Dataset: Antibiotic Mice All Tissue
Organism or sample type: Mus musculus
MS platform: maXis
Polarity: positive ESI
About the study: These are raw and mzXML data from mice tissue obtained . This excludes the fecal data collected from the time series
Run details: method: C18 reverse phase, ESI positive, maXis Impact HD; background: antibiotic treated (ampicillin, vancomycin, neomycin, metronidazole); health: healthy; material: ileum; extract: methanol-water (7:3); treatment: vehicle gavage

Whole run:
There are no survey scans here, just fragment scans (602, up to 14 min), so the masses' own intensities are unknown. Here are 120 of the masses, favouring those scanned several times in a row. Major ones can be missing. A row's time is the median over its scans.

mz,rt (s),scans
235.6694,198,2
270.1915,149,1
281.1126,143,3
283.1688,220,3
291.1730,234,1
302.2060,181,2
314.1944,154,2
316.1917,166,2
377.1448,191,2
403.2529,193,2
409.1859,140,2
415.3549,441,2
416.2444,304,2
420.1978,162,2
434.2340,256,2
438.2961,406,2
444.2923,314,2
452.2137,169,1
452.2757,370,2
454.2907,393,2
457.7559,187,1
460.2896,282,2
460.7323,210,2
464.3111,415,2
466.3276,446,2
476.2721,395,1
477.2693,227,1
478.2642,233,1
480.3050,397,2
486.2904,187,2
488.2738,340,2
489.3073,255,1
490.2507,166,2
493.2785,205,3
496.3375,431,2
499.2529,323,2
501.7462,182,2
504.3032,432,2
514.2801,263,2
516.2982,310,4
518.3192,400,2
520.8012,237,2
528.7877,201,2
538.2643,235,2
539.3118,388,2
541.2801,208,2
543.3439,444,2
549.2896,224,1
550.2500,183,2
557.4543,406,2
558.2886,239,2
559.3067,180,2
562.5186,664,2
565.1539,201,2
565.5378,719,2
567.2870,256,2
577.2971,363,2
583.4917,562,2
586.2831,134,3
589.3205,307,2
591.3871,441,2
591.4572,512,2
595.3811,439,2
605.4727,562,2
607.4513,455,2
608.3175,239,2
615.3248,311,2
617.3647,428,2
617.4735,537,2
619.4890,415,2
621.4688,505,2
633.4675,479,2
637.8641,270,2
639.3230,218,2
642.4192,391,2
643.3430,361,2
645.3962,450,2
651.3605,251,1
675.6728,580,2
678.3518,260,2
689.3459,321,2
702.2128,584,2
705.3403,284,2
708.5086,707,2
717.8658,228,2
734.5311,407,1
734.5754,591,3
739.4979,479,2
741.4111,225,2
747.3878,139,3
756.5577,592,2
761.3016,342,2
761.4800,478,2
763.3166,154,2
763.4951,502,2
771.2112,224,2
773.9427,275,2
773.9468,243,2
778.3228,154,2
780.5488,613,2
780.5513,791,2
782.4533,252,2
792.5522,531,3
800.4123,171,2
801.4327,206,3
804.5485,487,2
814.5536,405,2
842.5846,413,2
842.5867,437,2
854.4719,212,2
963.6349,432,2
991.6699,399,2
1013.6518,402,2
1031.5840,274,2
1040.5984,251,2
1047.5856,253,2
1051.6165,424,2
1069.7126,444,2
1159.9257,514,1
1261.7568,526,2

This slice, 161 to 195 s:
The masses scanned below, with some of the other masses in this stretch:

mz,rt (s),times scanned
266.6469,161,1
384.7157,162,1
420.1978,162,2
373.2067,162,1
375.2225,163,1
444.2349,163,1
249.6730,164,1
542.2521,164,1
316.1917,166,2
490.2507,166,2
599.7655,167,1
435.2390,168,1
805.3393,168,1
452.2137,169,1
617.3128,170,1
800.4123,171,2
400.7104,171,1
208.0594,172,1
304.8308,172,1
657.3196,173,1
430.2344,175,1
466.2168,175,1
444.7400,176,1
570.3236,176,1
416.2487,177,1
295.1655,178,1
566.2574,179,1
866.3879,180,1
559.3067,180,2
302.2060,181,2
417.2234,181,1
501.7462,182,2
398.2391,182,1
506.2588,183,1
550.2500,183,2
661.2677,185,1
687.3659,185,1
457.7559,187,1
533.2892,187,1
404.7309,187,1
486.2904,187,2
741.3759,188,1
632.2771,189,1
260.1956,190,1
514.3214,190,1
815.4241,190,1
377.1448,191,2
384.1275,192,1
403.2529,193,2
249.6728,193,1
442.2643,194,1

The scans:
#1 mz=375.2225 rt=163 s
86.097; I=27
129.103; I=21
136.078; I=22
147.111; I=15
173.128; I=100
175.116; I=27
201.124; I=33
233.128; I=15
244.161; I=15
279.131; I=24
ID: Small ions: 147.111 C6H15N2O2+, 86.097 C5H12N+. Possible markers: 86.097 (leucine or isoleucine immonium).

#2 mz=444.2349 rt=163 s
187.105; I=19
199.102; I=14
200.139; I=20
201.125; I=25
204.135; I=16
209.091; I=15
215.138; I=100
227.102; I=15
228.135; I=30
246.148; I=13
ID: Unknown.

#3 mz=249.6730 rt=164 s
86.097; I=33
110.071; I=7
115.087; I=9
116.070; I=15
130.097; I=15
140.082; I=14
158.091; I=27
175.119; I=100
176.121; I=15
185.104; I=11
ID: No annotation.

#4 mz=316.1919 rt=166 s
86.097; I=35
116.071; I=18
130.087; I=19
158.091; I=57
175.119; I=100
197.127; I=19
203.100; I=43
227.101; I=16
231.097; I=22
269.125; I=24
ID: Small ions: 86.097 C5H12N+. Possible markers: 86.097 (leucine or isoleucine immonium).

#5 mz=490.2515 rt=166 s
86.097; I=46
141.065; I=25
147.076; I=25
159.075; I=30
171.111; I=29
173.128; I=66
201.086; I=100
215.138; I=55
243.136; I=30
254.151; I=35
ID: Likely formula C20H35N5O9 ([M+H]+, ion C20H36N5O9+).
Peak assignments:
- 86.097 C5H12N+
- 141.065 C6H9N2O2+
- 147.076 C5H11N2O3+
- 159.075 C6H11N2O3+
- 173.128 C8H17N2O2+
- 201.086 C8H13N2O4+
- 215.138 C10H19N2O3+
- 243.136 C16H19O2+
Possible structures for C20H35N5O9 [M+H]+ (probability):
- 0.11 CC(C)CC(NC(=O)C(CO)NC(=O)C(C)N)C(=O)NC(CCC(=O)O)C(=O)NC(C)C(=O)O (in silico)
- 0.03 CCC(C)C(NC(=O)C(N)CO)C(=O)NC(CCC(=O)O)C(=O)NC(C)C(=O)NC(C)C(=O)O (in silico)
- 0.86 other

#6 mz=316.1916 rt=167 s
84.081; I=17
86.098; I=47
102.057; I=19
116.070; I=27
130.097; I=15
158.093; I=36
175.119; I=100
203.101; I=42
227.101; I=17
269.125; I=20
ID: Small ions: 116.070 C5H10NO2+, 84.081 C5H10N+. Possible markers: 84.081 (lysine or pipecolate immonium).

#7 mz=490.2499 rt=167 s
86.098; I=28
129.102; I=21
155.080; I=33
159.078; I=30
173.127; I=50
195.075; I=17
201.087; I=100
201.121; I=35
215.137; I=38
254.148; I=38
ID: Likely formula C20H35N5O9 ([M+H]+, ion C20H36N5O9+).
Peak assignments:
- 129.102 C6H13N2O+
- 155.080 C5H9N5O+•
- 159.078 C9H9N3+•
- 195.075 C9H11N2O3+
- 201.087 C8H13N2O4+
- 254.148 C12H20N3O3+
Possible structures for C20H35N5O9 [M+H]+ (probability):
- 0.11 CC(C)CC(NC(=O)C(CO)NC(=O)C(C)N)C(=O)NC(CCC(=O)O)C(=O)NC(C)C(=O)O (in silico)
- 0.03 CCC(C)C(NC(=O)C(N)CO)C(=O)NC(CCC(=O)O)C(=O)NC(C)C(=O)NC(C)C(=O)O (in silico)
- 0.86 other

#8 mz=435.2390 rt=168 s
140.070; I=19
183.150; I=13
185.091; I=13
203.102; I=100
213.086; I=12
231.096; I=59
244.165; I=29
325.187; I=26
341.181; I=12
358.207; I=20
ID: Probably not a sample metabolite as such: magnesium adduct ion, MgC15H38N3O8Na+.

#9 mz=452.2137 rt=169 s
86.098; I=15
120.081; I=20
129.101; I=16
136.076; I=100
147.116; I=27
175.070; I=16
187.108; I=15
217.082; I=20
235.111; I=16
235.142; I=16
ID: Small ions: 147.116 C11H15+, 136.076 C8H10NO+. Possible markers: 136.076 (tyrosine immonium).

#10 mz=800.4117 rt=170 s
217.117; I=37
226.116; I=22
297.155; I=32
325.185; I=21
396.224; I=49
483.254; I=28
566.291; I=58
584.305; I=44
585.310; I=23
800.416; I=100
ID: Best ion formula, uncertain: C34H58N9O13+.
Peak assignments:
- 217.117 C9H17N2O4+
- 800.416 C34H58N9O13+ precursor

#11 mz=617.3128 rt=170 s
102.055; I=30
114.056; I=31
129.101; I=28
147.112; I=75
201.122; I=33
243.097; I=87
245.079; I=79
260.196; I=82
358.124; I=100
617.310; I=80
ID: Likely formula C26H44N6O11 ([M+H]+, ion C26H45N6O11+). This scan alone may not settle the call.
Peak assignments:
- 102.055 C4H8NO2+
- 147.112 C6H15N2O2+
- 201.122 C9H17N2O3+
- 245.079 C14H13O4+
- 260.196 C12H26N3O3+
- 358.124 C14H20N3O8+
- 617.310 C26H45N6O11+ precursor

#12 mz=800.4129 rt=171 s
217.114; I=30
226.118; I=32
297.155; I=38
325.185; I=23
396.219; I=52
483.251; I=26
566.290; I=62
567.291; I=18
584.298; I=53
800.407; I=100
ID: Best ion formula, uncertain: C34H58N9O13+.
Peak assignments:
- 226.118 C10H16N3O3+
- 800.407 C34H58N9O13+ precursor

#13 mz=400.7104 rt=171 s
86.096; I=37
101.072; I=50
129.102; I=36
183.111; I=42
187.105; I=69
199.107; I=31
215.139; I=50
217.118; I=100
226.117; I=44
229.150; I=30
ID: Small ions: 101.072 C4H9N2O+, 86.096 C5H12N+. Possible markers: 86.096 (leucine or isoleucine immonium).

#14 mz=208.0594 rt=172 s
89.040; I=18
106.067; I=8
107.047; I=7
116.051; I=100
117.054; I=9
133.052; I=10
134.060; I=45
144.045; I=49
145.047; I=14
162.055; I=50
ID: Best ion formula, uncertain: C10H10NO4+. This spectrum alone may not be enough to confirm it.
Peak assignments:
- 133.052 C8H7NO+•
- 134.060 C8H8NO+ loss of C2H2O3
- 144.045 C9H6NO+ loss of CH2O2 + H2O
- 162.055 C9H8NO2+ loss of CH2O2
Possible structures for C10H9NO4 [M+H]+ (probability):
- 0.09 2-(7-hydroxy-2-oxo-1,3-dihydroindol-3-yl)acetic acid, O=C(O)CC1C(=O)Nc2c(O)cccc21
- 0.03 2-(6-hydroxy-2-oxo-1,3-dihydroindol-3-yl)acetic acid, O=C(O)CC1C(=O)Nc2cc(O)ccc21
- 0.88 other

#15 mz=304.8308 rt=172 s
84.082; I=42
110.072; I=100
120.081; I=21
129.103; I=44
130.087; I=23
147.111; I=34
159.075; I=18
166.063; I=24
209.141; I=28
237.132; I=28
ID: Unassigned.

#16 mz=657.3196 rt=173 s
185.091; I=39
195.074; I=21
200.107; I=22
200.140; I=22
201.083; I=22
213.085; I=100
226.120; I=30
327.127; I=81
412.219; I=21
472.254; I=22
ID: Not annotated.

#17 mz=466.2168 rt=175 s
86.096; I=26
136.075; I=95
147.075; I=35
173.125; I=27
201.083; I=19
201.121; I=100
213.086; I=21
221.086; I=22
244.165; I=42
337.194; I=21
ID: Small ions: 147.075 C5H11N2O3+, 86.096 C5H12N+. Possible markers: 86.096 (leucine or isoleucine immonium).

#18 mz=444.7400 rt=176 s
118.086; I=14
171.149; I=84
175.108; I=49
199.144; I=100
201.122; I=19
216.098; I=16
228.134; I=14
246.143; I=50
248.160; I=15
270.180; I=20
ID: Small ions: 171.149 C9H19N2O+, 118.086 C5H12NO2+.

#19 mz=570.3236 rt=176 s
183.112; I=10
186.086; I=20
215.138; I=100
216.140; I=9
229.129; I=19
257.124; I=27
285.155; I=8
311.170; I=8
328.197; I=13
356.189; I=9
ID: Likely formula C25H43N7O8 ([M+H]+, ion C25H44N7O8+). Likely class: Polypeptides.
Peak assignments:
- 183.112 C9H15N2O2+
- 186.086 C7H12N3O3+
- 215.138 C10H19N2O3+
- 229.129 C9H17N4O3+
- 356.189 C10H26N7O7+

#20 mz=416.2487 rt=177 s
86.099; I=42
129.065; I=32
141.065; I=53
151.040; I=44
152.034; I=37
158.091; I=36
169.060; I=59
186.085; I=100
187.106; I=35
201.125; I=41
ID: Small ions: 169.060 C7H9N2O3+, 158.091 C6H12N3O2+, 141.065 C6H9N2O2+, 129.065 C5H9N2O2+.

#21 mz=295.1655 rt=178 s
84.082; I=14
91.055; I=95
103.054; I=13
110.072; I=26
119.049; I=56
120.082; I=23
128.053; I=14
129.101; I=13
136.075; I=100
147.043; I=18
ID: Likely formula C15H22N2O4 ([M+H]+, ion C15H23N2O4+). This scan alone may not settle the call.
Peak assignments:
- 84.082 C5H10N+
- 103.054 C8H7+
- 119.049 C8H7O+
- 129.101 C6H13N2O+
- 136.075 C8H10NO+
- 147.043 C9H7O2+

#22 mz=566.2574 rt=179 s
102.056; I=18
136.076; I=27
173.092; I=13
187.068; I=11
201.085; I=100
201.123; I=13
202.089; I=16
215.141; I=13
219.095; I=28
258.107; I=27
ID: Small ions: 102.056 C4H8NO2+.

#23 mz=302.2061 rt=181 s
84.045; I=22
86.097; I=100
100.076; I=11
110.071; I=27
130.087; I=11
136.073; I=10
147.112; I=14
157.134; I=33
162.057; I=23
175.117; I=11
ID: Best ion formula, uncertain: C14H28N3O4+.
Peak assignments:
- 84.045 C4H6NO+
- 86.097 C5H12N+
- 100.076 C5H10NO+
- 110.071 C5H8N3+
- 147.112 C6H15N2O2+
- 157.134 C8H17N2O+
Possible structures for C14H27N3O4 [M+H]+ (probability):
- 0.08 CC(=O)NC(CC(C)C)C(=O)NC(CCCCN)C(=O)O
- 0.06 Ala-Ile-Val, CCC(C)C(NC(=O)C(C)N)C(=O)NC(C(=O)O)C(C)C
- 0.05 Ile-Ala-Val, CCC(C)C(N)C(=O)NC(C)C(=O)NC(C(=O)O)C(C)C
- 0.04 Leu-Ala-Val, CC(C)CC(N)C(=O)NC(C)C(=O)NC(C(=O)O)C(C)C
- 0.03 Ala-Leu-Val, CC(C)CC(NC(=O)C(C)N)C(=O)NC(C(=O)O)C(C)C
- 0.74 other

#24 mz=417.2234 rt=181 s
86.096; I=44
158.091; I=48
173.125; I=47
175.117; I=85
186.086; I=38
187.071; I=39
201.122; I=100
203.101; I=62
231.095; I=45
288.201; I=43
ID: Small ions: 158.091 C6H12N3O2+, 86.096 C5H12N+. Possible markers: 86.096 (leucine or isoleucine immonium).

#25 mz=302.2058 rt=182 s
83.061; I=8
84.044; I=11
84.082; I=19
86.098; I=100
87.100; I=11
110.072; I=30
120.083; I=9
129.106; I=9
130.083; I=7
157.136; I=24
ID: The ion is C14H28N3O4+. This scan alone may not settle the call.

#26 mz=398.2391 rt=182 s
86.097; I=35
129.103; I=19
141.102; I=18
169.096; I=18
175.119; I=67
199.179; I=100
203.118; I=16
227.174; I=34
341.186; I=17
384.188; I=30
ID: Small ions: 141.102 C7H13N2O+, 129.103 C6H13N2O+, 86.097 C5H12N+. Possible markers: 86.097 (leucine or isoleucine immonium).

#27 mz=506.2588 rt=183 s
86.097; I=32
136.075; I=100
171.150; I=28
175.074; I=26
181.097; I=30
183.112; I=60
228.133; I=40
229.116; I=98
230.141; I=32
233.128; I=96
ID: Best ion formula, uncertain: C24H36N5O7+.
Peak assignments:
- 86.097 C5H12N+
- 136.075 C8H10NO+
- 175.074 C11H11O2+
- 181.097 C9H13N2O2+
- 183.112 C9H15N2O2+
- 228.133 C10H18N3O3+
- 229.116 C10H17N2O4+
- 230.141 C14H18N2O+•
- 233.128 C13H17N2O2+

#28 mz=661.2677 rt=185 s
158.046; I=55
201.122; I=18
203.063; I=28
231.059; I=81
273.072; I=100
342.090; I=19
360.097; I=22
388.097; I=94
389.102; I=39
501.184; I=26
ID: Unknown.

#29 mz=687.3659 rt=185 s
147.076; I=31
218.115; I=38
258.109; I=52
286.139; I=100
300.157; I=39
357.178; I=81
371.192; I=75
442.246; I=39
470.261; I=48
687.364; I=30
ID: Small ions: 147.076 C5H11N2O3+.

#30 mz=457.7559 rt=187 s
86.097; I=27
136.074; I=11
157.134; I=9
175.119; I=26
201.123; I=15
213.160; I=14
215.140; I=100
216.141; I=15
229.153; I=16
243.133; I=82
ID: Small ions: 86.097 C5H12N+. Possible markers: 86.097 (leucine or isoleucine immonium).

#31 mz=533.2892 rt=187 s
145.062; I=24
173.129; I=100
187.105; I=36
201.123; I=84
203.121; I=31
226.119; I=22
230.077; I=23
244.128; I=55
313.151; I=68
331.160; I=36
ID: Likely formula C22H40N6O9 ([M+H]+, ion C22H41N6O9+).
Peak assignments:
- 145.062 C8H7N3+•
- 201.123 C9H17N2O3+
- 226.119 C10H16N3O3+
- 244.128 C10H18N3O4+
- 331.160 C13H23N4O6+

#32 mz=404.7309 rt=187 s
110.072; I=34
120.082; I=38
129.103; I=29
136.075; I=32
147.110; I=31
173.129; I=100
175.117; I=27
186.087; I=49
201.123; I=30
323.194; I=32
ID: Small ions: 129.103 C6H13N2O+.

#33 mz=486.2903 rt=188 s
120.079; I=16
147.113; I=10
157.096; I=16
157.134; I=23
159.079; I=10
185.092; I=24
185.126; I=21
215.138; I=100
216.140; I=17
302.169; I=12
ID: Likely formula C22H39N5O7 ([M+H]+, ion C22H40N5O7+). Likely class: Polypeptides.
Peak assignments:
- 120.079 C8H10N+
- 147.113 C6H15N2O2+
- 157.096 C7H13N2O2+
- 157.134 C8H17N2O+
- 159.079 C9H9N3+•
- 185.092 C8H13N2O3+
- 215.138 C10H19N2O3+
- 302.169 C13H24N3O5+

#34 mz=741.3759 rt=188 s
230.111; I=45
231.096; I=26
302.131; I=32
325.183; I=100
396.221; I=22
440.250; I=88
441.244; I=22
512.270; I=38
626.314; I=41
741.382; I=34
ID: Best ion formula, uncertain: C32H53N8O12+. This scan alone may not settle the call.
Peak assignments:
- 230.111 C7H14N6O3+•
- 741.382 C32H53N8O12+ precursor

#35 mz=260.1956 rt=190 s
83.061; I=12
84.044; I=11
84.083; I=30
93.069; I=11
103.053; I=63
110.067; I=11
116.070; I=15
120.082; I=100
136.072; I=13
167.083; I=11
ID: Small ions: 116.070 C5H10NO2+, 84.044 C4H6NO+, 83.061 C4H7N2+.

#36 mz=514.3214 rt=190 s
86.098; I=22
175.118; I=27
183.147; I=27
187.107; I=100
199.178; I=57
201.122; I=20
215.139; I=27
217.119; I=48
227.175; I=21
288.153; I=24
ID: Not annotated.

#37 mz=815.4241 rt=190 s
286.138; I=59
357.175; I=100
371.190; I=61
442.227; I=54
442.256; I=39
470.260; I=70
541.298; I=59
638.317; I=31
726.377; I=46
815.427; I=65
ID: Best ion formula, uncertain: C34H59N10O13+.
Peak assignments:
- 726.377 C31H52N9O11+ loss of C3H7NO2
- 815.427 C34H59N10O13+ precursor

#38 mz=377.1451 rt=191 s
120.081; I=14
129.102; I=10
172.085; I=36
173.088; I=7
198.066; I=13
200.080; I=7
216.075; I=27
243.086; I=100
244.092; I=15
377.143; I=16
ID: [M+H]+ of C17H20N4O6, probably Riboflavin, Cc1cc2nc3c(=O)[nH]c(=O)nc-3n(CC(O)C(O)C(O)CO)c2cc1C. Likely class: Pteridines and derivatives.
Peak assignments:
- 120.081 C8H10N+
- 129.102 C6H13N2O+
- 198.066 C11H8N3O+
- 200.080 C11H10N3O+
- 216.075 C11H10N3O2+
- 377.143 C17H21N4O6+ precursor
Possible structures for C17H20N4O6 [M+H]+ (probability):
- 0.88 Riboflavin, Cc1cc2nc3c(=O)[nH]c(=O)nc-3n(CC(O)C(O)C(O)CO)c2cc1C
- 0.12 other

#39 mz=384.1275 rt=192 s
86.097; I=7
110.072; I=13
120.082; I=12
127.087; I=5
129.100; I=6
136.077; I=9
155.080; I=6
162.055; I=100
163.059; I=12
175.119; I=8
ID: Small ions: 127.087 C6H11N2O+, 86.097 C5H12N+.

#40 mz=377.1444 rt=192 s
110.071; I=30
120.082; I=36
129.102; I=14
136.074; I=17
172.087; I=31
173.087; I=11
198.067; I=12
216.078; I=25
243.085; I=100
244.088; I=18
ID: [M+H]+ of C17H20N4O6, probably Riboflavin, Cc1cc2nc3c(=O)[nH]c(=O)nc-3n(CC(O)C(O)C(O)CO)c2cc1C. Likely class: Pteridines and derivatives.
Peak assignments:
- 110.071 C5H8N3+
- 129.102 C6H13N2O+
- 136.074 C6H8N4+•
- 172.087 C10H10N3+
- 216.078 C13H12O3+•
Possible structures for C17H20N4O6 [M+H]+ (probability):
- 0.72 Riboflavin, Cc1cc2nc3c(=O)[nH]c(=O)nc-3n(CC(O)C(O)C(O)CO)c2cc1C
- 0.06 Cc1cc2nc(-c3nnco3)c(=O)n(CC(O)C(O)C(O)CO)c2cc1C
- 0.05 Cc1cc2nc3[nH]c(=O)n(CC(O)C(O)C(O)CO)c(=O)c3nc2cc1C
- 0.04 Cc1cccc2c1nc1c(=O)n(C)c(=O)nc-1n2CC(O)C(O)C(O)CO
- 0.13 other

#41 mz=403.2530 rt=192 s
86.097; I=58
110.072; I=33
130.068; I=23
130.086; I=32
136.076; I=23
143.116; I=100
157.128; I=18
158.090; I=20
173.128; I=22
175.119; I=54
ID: Likely formula C18H34N4O6 ([M+H]+, ion C18H35N4O6+). This scan alone may not settle the call.
Peak assignments:
- 86.097 C5H12N+
- 130.086 C6H12NO2+
- 136.076 C8H10NO+
- 143.116 C7H15N2O+
- 173.128 C8H17N2O2+
- 175.119 C6H15N4O2+

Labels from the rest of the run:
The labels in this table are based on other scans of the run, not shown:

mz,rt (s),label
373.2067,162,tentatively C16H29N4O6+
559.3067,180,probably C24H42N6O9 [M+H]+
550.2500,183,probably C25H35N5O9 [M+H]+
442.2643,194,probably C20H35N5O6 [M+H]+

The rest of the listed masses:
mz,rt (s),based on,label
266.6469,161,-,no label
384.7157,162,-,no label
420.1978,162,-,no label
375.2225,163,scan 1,no label
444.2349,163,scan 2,no label
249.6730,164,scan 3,no label
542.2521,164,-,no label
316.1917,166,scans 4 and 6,no label
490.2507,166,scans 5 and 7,probably C20H35N5O9 [M+H]+
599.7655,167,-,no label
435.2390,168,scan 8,probably a magnesium adduct ion
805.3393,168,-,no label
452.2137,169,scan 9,no label
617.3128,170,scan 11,probably C26H44N6O11 [M+H]+
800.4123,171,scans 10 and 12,tentatively C34H58N9O13+
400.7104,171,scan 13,no label
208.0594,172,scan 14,tentatively C10H10NO4+
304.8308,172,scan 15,no label
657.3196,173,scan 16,no label
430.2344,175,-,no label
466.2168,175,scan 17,no label
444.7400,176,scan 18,no label
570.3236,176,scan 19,probably C25H43N7O8 [M+H]+
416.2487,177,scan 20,no label
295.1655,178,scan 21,probably C15H22N2O4 [M+H]+
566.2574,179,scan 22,no label
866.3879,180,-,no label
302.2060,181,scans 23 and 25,tentatively C14H28N3O4+
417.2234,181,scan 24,no label
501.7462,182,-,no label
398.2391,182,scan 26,no label
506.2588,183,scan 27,tentatively C24H36N5O7+
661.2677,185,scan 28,no label
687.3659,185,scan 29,no label
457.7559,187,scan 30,no label
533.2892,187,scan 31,probably C22H40N6O9 [M+H]+
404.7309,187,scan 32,no label
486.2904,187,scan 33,probably C22H39N5O7 [M+H]+
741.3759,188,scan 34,tentatively C32H53N8O12+
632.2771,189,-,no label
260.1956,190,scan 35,no label
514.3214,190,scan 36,no label
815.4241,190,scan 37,tentatively C34H59N10O13+
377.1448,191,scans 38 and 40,"likely Riboflavin, C17H20N4O6 [M+H]+"
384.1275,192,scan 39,no label
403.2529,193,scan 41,probably C18H34N4O6 [M+H]+
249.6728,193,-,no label